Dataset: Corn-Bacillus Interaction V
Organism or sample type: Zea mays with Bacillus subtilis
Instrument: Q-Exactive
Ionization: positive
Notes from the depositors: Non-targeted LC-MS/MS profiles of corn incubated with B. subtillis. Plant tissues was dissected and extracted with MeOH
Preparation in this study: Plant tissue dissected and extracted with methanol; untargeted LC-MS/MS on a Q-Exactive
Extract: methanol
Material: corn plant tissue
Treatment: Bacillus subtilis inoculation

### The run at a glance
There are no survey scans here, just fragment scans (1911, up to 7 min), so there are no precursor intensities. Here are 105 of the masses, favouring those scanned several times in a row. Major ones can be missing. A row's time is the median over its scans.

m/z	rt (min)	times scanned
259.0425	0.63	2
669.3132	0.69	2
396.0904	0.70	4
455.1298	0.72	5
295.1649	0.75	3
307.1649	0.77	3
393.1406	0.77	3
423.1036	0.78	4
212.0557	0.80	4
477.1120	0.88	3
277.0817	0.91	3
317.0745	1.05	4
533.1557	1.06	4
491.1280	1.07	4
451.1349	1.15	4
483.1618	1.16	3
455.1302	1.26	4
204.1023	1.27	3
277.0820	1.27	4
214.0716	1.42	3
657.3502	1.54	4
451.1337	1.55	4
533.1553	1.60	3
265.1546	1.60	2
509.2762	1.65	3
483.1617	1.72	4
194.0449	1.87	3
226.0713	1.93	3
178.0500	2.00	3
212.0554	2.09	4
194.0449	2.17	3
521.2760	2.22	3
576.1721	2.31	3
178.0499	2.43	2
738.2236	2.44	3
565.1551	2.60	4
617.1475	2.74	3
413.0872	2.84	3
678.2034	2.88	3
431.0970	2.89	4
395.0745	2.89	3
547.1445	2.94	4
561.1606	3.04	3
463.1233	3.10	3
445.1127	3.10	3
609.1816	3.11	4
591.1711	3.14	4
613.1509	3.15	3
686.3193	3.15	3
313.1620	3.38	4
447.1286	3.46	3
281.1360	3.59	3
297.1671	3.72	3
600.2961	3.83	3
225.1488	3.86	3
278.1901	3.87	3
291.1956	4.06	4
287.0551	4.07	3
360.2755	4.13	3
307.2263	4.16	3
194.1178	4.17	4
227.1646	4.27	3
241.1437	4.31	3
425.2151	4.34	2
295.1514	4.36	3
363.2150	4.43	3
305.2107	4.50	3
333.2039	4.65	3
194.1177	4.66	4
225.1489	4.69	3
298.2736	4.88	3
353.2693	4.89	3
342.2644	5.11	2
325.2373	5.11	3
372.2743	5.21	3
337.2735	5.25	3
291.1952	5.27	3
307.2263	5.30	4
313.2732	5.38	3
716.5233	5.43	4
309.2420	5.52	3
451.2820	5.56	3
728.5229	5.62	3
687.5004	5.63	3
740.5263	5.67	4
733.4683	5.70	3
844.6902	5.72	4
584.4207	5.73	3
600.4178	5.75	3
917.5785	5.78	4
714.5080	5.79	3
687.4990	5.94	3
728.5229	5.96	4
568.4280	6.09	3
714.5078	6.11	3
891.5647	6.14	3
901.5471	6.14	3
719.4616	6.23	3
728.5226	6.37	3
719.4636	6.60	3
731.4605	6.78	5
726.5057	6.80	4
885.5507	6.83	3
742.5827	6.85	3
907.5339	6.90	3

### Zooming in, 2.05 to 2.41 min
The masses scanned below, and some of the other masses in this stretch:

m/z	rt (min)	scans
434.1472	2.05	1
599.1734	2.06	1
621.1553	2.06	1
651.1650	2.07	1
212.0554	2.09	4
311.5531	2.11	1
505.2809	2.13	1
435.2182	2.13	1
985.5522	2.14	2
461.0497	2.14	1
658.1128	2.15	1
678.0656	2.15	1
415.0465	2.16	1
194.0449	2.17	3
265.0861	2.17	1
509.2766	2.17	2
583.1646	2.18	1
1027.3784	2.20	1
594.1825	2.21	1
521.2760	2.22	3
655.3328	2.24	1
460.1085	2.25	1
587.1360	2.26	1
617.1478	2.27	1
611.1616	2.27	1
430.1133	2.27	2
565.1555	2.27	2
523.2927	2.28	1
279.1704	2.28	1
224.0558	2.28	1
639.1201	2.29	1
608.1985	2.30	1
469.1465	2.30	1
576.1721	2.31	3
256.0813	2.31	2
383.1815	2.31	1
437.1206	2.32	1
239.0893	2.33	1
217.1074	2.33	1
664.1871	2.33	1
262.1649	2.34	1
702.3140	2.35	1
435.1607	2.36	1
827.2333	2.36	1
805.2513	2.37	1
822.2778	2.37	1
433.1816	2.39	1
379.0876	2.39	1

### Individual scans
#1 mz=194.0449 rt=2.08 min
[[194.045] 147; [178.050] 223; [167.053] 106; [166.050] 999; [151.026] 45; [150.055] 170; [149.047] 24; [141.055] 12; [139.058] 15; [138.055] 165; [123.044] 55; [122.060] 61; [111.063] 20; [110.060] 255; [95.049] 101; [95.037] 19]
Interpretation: Assigned product ions: 166.050 C8H8NO3+, 110.060 C6H8NO+. The ion is C9H8NO4+. (p = 1.00)

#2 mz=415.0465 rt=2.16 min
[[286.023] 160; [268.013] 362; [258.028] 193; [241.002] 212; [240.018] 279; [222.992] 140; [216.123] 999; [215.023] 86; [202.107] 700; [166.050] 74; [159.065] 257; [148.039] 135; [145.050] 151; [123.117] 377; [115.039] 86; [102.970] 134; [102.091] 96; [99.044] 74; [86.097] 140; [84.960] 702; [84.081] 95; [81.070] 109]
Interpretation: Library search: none. No formula scored well. Fragments with one fitting formula: 123.117 C9H15+, 102.091 C5H12NO+, 86.097 C5H12N+, 84.081 C5H10N+, 81.070 C6H9+.

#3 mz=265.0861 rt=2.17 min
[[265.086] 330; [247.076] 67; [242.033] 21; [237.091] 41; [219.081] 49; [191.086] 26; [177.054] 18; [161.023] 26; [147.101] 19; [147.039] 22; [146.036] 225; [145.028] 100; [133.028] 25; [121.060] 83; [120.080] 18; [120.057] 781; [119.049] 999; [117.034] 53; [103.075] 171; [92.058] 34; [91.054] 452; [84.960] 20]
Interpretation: The ion is C17H13O3+. (p = 0.98)

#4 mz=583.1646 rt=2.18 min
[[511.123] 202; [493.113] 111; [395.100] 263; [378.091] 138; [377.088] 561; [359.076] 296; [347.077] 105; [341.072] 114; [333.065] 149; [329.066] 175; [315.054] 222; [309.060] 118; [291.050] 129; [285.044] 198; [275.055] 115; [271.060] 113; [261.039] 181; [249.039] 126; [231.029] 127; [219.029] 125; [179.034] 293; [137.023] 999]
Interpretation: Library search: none. Formula candidates: C20H32N4O14P+ 0.10.

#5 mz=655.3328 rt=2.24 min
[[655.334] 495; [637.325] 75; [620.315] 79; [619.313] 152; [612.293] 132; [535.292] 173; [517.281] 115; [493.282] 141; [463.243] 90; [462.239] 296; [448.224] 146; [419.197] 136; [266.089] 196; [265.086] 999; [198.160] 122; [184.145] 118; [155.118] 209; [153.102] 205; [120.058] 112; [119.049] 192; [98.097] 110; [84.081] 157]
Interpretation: Fragments: 462.239 C27H32N3O4+, 265.086 C17H13O3+, 155.118 C8H15N2O+, 153.102 C8H13N2O+. Tentative composition C34H47N4O9+. (p = 0.56)

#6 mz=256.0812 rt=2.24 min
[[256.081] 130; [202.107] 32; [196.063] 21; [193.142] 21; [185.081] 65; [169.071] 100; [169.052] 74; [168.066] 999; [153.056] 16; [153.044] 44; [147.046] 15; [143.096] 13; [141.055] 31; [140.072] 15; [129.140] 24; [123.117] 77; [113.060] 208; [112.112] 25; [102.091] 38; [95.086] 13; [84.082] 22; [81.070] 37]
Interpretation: Ion C11H14NO6+, likely [M+H]+ of C11H13NO6; structure open. A better scan would help confirm this. (p = 0.84)

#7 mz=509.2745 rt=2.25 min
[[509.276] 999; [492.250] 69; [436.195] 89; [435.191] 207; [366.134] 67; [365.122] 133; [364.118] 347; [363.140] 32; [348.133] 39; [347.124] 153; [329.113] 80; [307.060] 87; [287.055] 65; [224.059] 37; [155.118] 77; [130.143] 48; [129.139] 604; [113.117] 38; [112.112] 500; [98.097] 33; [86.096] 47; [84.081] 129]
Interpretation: Ion C28H37N4O5+, likely [M+H]+ of C28H36N4O5; structure open. (p = 0.94)

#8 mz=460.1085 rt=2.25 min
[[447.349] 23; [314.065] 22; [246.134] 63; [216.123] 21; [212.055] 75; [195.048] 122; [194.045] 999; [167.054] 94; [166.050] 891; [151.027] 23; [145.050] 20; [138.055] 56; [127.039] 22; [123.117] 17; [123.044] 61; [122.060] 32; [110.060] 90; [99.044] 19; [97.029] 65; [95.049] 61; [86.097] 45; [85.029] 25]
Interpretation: Fragments: 212.055 C9H10NO5+, 194.045 C9H8NO4+, 166.050 C8H8NO3+, 110.060 C6H8NO+. The ion is C18H22NO13+. (p = 1.00)

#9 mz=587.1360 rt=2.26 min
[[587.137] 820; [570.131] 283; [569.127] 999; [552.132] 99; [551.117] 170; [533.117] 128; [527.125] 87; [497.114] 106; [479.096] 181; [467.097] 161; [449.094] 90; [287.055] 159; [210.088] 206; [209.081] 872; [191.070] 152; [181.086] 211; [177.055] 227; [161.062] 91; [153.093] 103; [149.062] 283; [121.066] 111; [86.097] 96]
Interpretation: Fragments: 569.127 C26H26NaO13+, 209.081 C11H13O4+, 177.055 C10H9O3+. Ion C26H28NaO14+, likely [M+Na]+ of C26H28O14; structure open. (p = 0.97).
Candidates for C26H28O14 [M+Na]+, with the chance of each: Schaftoside, O=c1cc(-c2ccc(O)cc2)oc2c(C3OCC(O)C(O)C3O)c(O)c(C3OC(CO)C(O)C(O)C3O)c(O)c12 0.08; Isoschaftoside, O=c1cc(-c2ccc(O)cc2)oc2c(C3OC(CO)C(O)C(O)C3O)c(O)c(C3OCC(O)C(O)C3O)c(O)c12 0.08; Apigenin 6-C-glucoside 8-C-arabinoside, O=c1cc(-c2ccc(O)cc2)oc2c(C3OC(CO)C(O)C3O)c(O)c(C3OC(CO)C(O)C(O)C3O)c(O)c12 0.07; COc1ccc(-c2cc(=O)c3c(O)c(C4OCC(O)C(O)C4O)c(O)c(C4OCC(O)C(O)C4O)c3o2)cc1O 0.03; not listed 0.74

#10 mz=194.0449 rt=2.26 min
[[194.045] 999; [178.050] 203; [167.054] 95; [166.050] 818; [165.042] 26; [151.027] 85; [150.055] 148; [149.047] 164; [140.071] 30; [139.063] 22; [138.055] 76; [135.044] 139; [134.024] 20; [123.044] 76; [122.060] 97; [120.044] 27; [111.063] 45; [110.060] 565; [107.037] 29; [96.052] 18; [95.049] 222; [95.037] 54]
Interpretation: The ion is C9H8NO4+. May be an in-source fragment. (p = 1.00)

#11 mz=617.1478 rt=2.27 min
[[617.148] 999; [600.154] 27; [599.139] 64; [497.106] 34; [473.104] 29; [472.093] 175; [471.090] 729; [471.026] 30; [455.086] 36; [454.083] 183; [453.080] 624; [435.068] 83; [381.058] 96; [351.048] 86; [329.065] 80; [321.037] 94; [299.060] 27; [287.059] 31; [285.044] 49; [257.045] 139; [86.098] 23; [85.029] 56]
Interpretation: Likely 2''-O-rhamnosylisoorietin, CC1OC(OC2C(c3c(O)cc4oc(-c5ccc(O)c(O)c5)cc(=O)c4c3O)OC(CO)C(O)C2O)C(O)C(O)C1O or a close isomer (C27H30O15, [M+Na]+). (p = 0.88)

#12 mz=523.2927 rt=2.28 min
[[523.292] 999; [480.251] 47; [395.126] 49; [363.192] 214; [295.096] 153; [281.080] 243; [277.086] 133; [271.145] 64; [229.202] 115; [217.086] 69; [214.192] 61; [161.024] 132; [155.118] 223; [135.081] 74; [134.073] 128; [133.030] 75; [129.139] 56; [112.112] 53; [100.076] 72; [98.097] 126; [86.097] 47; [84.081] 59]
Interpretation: Ion C29H39N4O5+, likely [M+H]+ of C29H38N4O5; structure open. A better scan would help confirm this. (p = 0.87).
Candidates for C29H38N4O5 [M+H]+, with the chance of each: Ephedradine B, COc1cc(C2Oc3ccc4cc3C2C(=O)N2CCCCNCCCNC4CC(O)=NCCC2)ccc1O 0.09; COc1cc2cc3c1OC(c1ccc(O)cc1)C3C(=O)N1CCCCNCCCNC2CC(=O)NCCC1 0.05; COc1ccc(C2Oc3c(O)cc4cc3C2C(=O)N2CCCCNCCCNC4CC(=O)NCCC2)cc1 (in silico) 0.04; not listed 0.82

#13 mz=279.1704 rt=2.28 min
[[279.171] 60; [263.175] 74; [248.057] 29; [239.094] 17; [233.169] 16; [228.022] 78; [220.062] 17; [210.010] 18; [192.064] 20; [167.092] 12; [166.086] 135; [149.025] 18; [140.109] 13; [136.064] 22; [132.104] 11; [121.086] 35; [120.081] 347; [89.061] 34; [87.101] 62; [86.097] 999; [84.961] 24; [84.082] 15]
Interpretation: Tentatively H-Leu-Phe-OH, CC(C)CC(N)C(=O)NC(Cc1ccccc1)C(=O)O or a related isomer (C15H22N2O3, [M+H]+). (p = 0.51) Class: Carboxylic acids and derivatives.

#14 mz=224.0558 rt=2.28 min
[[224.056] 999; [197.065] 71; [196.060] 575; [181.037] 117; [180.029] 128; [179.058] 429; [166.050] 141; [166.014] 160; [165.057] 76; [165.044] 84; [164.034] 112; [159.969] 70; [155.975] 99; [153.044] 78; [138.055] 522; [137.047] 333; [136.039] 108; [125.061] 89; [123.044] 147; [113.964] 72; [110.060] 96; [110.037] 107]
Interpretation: Assigned product ions: 196.060 C9H10NO4+, 166.014 C7H4NO4+, 138.055 C7H8NO2+, 123.044 C7H7O2+. Tentative composition C10H10NO5+. (p = 0.81)

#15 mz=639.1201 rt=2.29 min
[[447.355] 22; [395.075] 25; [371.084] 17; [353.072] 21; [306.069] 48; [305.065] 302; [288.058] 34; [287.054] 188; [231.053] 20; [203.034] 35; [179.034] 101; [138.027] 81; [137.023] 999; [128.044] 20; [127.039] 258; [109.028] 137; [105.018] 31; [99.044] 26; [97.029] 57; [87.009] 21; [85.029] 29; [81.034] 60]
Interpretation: Tentative composition C27H27O18+. (p = 0.83)

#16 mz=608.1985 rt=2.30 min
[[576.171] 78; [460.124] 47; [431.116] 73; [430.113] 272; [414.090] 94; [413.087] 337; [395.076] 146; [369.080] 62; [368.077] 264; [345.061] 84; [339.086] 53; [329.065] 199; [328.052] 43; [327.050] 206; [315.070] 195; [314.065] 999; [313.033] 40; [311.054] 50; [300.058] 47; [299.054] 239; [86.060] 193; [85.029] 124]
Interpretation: Tentative composition C28H34NO14+. A better scan would help confirm this. (p = 0.58)

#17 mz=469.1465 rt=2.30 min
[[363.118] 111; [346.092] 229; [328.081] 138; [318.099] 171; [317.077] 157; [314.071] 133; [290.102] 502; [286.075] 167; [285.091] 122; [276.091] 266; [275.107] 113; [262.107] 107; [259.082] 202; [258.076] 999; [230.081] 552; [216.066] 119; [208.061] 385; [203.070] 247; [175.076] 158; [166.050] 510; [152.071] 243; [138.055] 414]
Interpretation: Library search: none. Formula candidates: C20H25N2O11+ 0.36; C21H29N2O6S2+ 0.10. Fragments with one fitting formula: 152.071 C8H10NO2+, 138.055 C7H8NO2+.

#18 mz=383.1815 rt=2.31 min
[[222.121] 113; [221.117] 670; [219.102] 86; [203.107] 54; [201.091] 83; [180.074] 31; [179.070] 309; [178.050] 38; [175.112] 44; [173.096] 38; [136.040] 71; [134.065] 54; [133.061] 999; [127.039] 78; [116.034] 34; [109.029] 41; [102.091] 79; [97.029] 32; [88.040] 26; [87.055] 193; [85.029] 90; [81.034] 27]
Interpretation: Tentative composition C18H27N2O7+. This ion alone may not settle the call. (p = 0.53)

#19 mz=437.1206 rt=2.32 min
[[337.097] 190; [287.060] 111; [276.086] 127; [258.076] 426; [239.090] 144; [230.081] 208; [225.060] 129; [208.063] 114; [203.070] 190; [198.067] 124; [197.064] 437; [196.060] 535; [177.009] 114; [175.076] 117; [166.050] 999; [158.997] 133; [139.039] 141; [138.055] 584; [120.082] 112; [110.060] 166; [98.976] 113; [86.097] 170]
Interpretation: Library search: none. Formula candidates: C20H25N2O5S2+ 0.34. Fragments with one fitting formula: 139.039 C7H7O3+, 138.055 C7H8NO2+, 110.060 C6H8NO+, 86.097 C5H12N+.

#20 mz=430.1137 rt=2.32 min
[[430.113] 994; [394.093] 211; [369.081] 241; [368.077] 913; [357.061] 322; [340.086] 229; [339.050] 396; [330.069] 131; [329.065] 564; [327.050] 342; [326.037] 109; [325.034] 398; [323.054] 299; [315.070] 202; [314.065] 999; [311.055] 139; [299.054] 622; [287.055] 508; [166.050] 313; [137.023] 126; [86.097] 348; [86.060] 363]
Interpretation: The ion is C21H20NO9+. (p = 0.99)

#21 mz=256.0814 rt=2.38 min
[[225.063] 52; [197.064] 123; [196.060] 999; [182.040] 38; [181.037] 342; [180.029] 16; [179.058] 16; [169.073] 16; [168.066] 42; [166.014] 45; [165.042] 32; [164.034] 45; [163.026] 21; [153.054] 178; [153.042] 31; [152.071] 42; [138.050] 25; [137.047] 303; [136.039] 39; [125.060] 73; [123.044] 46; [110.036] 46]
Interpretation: Ion C11H14NO6+, likely [M+H]+ of C11H13NO6; structure open. (p = 0.98)

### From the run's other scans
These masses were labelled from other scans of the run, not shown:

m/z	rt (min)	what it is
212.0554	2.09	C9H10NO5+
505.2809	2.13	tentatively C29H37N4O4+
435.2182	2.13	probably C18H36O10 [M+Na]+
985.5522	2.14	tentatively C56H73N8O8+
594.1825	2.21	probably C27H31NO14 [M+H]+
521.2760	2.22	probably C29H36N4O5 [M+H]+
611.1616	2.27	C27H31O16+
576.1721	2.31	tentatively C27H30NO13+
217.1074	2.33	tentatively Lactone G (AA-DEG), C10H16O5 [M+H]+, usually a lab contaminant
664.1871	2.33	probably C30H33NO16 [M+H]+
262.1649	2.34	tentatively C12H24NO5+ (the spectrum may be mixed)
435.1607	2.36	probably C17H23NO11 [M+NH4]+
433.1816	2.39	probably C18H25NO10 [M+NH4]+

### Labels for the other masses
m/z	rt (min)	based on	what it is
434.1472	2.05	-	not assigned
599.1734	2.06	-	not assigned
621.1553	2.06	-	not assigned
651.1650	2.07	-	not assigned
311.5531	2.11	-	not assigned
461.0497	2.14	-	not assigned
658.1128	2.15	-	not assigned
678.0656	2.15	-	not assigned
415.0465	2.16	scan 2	not assigned
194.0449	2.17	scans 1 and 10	C9H8NO4+
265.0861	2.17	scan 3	C17H13O3+
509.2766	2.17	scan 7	probably C28H36N4O5 [M+H]+
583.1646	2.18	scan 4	not assigned
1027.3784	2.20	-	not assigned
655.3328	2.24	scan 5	tentatively C34H47N4O9+
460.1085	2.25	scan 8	C18H22NO13+
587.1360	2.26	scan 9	probably C26H28O14 [M+Na]+
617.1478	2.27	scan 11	likely 2''-O-rhamnosylisoorietin or an isomer, C27H30O15 [M+Na]+
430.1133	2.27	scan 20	C21H20NO9+
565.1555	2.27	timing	probably [M+H]+ of the molecule that gives 587.1360 (C26H28O14)
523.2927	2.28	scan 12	probably C29H38N4O5 [M+H]+
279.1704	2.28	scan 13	tentatively H-Leu-Phe-OH or an isomer, C15H22N2O3 [M+H]+
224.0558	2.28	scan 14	tentatively C10H10NO5+
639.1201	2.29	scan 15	tentatively C27H27O18+
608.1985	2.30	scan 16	tentatively C28H34NO14+
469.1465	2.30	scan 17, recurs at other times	not assigned (perhaps background, or a peak's tail)
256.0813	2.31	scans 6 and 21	probably C11H13NO6 [M+H]+
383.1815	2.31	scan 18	tentatively C18H27N2O7+
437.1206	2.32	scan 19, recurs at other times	not assigned (perhaps background, or a peak's tail)
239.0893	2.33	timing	probably [M+Na]+ of the molecule that gives 217.1074 (tentatively Lactone G (AA-DEG)), usually a lab contaminant
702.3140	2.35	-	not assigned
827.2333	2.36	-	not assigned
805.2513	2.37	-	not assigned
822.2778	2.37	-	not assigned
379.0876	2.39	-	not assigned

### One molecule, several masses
- At 2.26 min, 2 masses probably come from one molecule, C26H28O14: 587.1360 [M+Na]+ and 565.1555 [M+H]+.
- At 2.33 min, 2 masses probably come from one molecule, tentatively Lactone G (AA-DEG) (C10H16O5), usually a lab contaminant: 217.1074 [M+H]+ and 239.0893 [M+Na]+.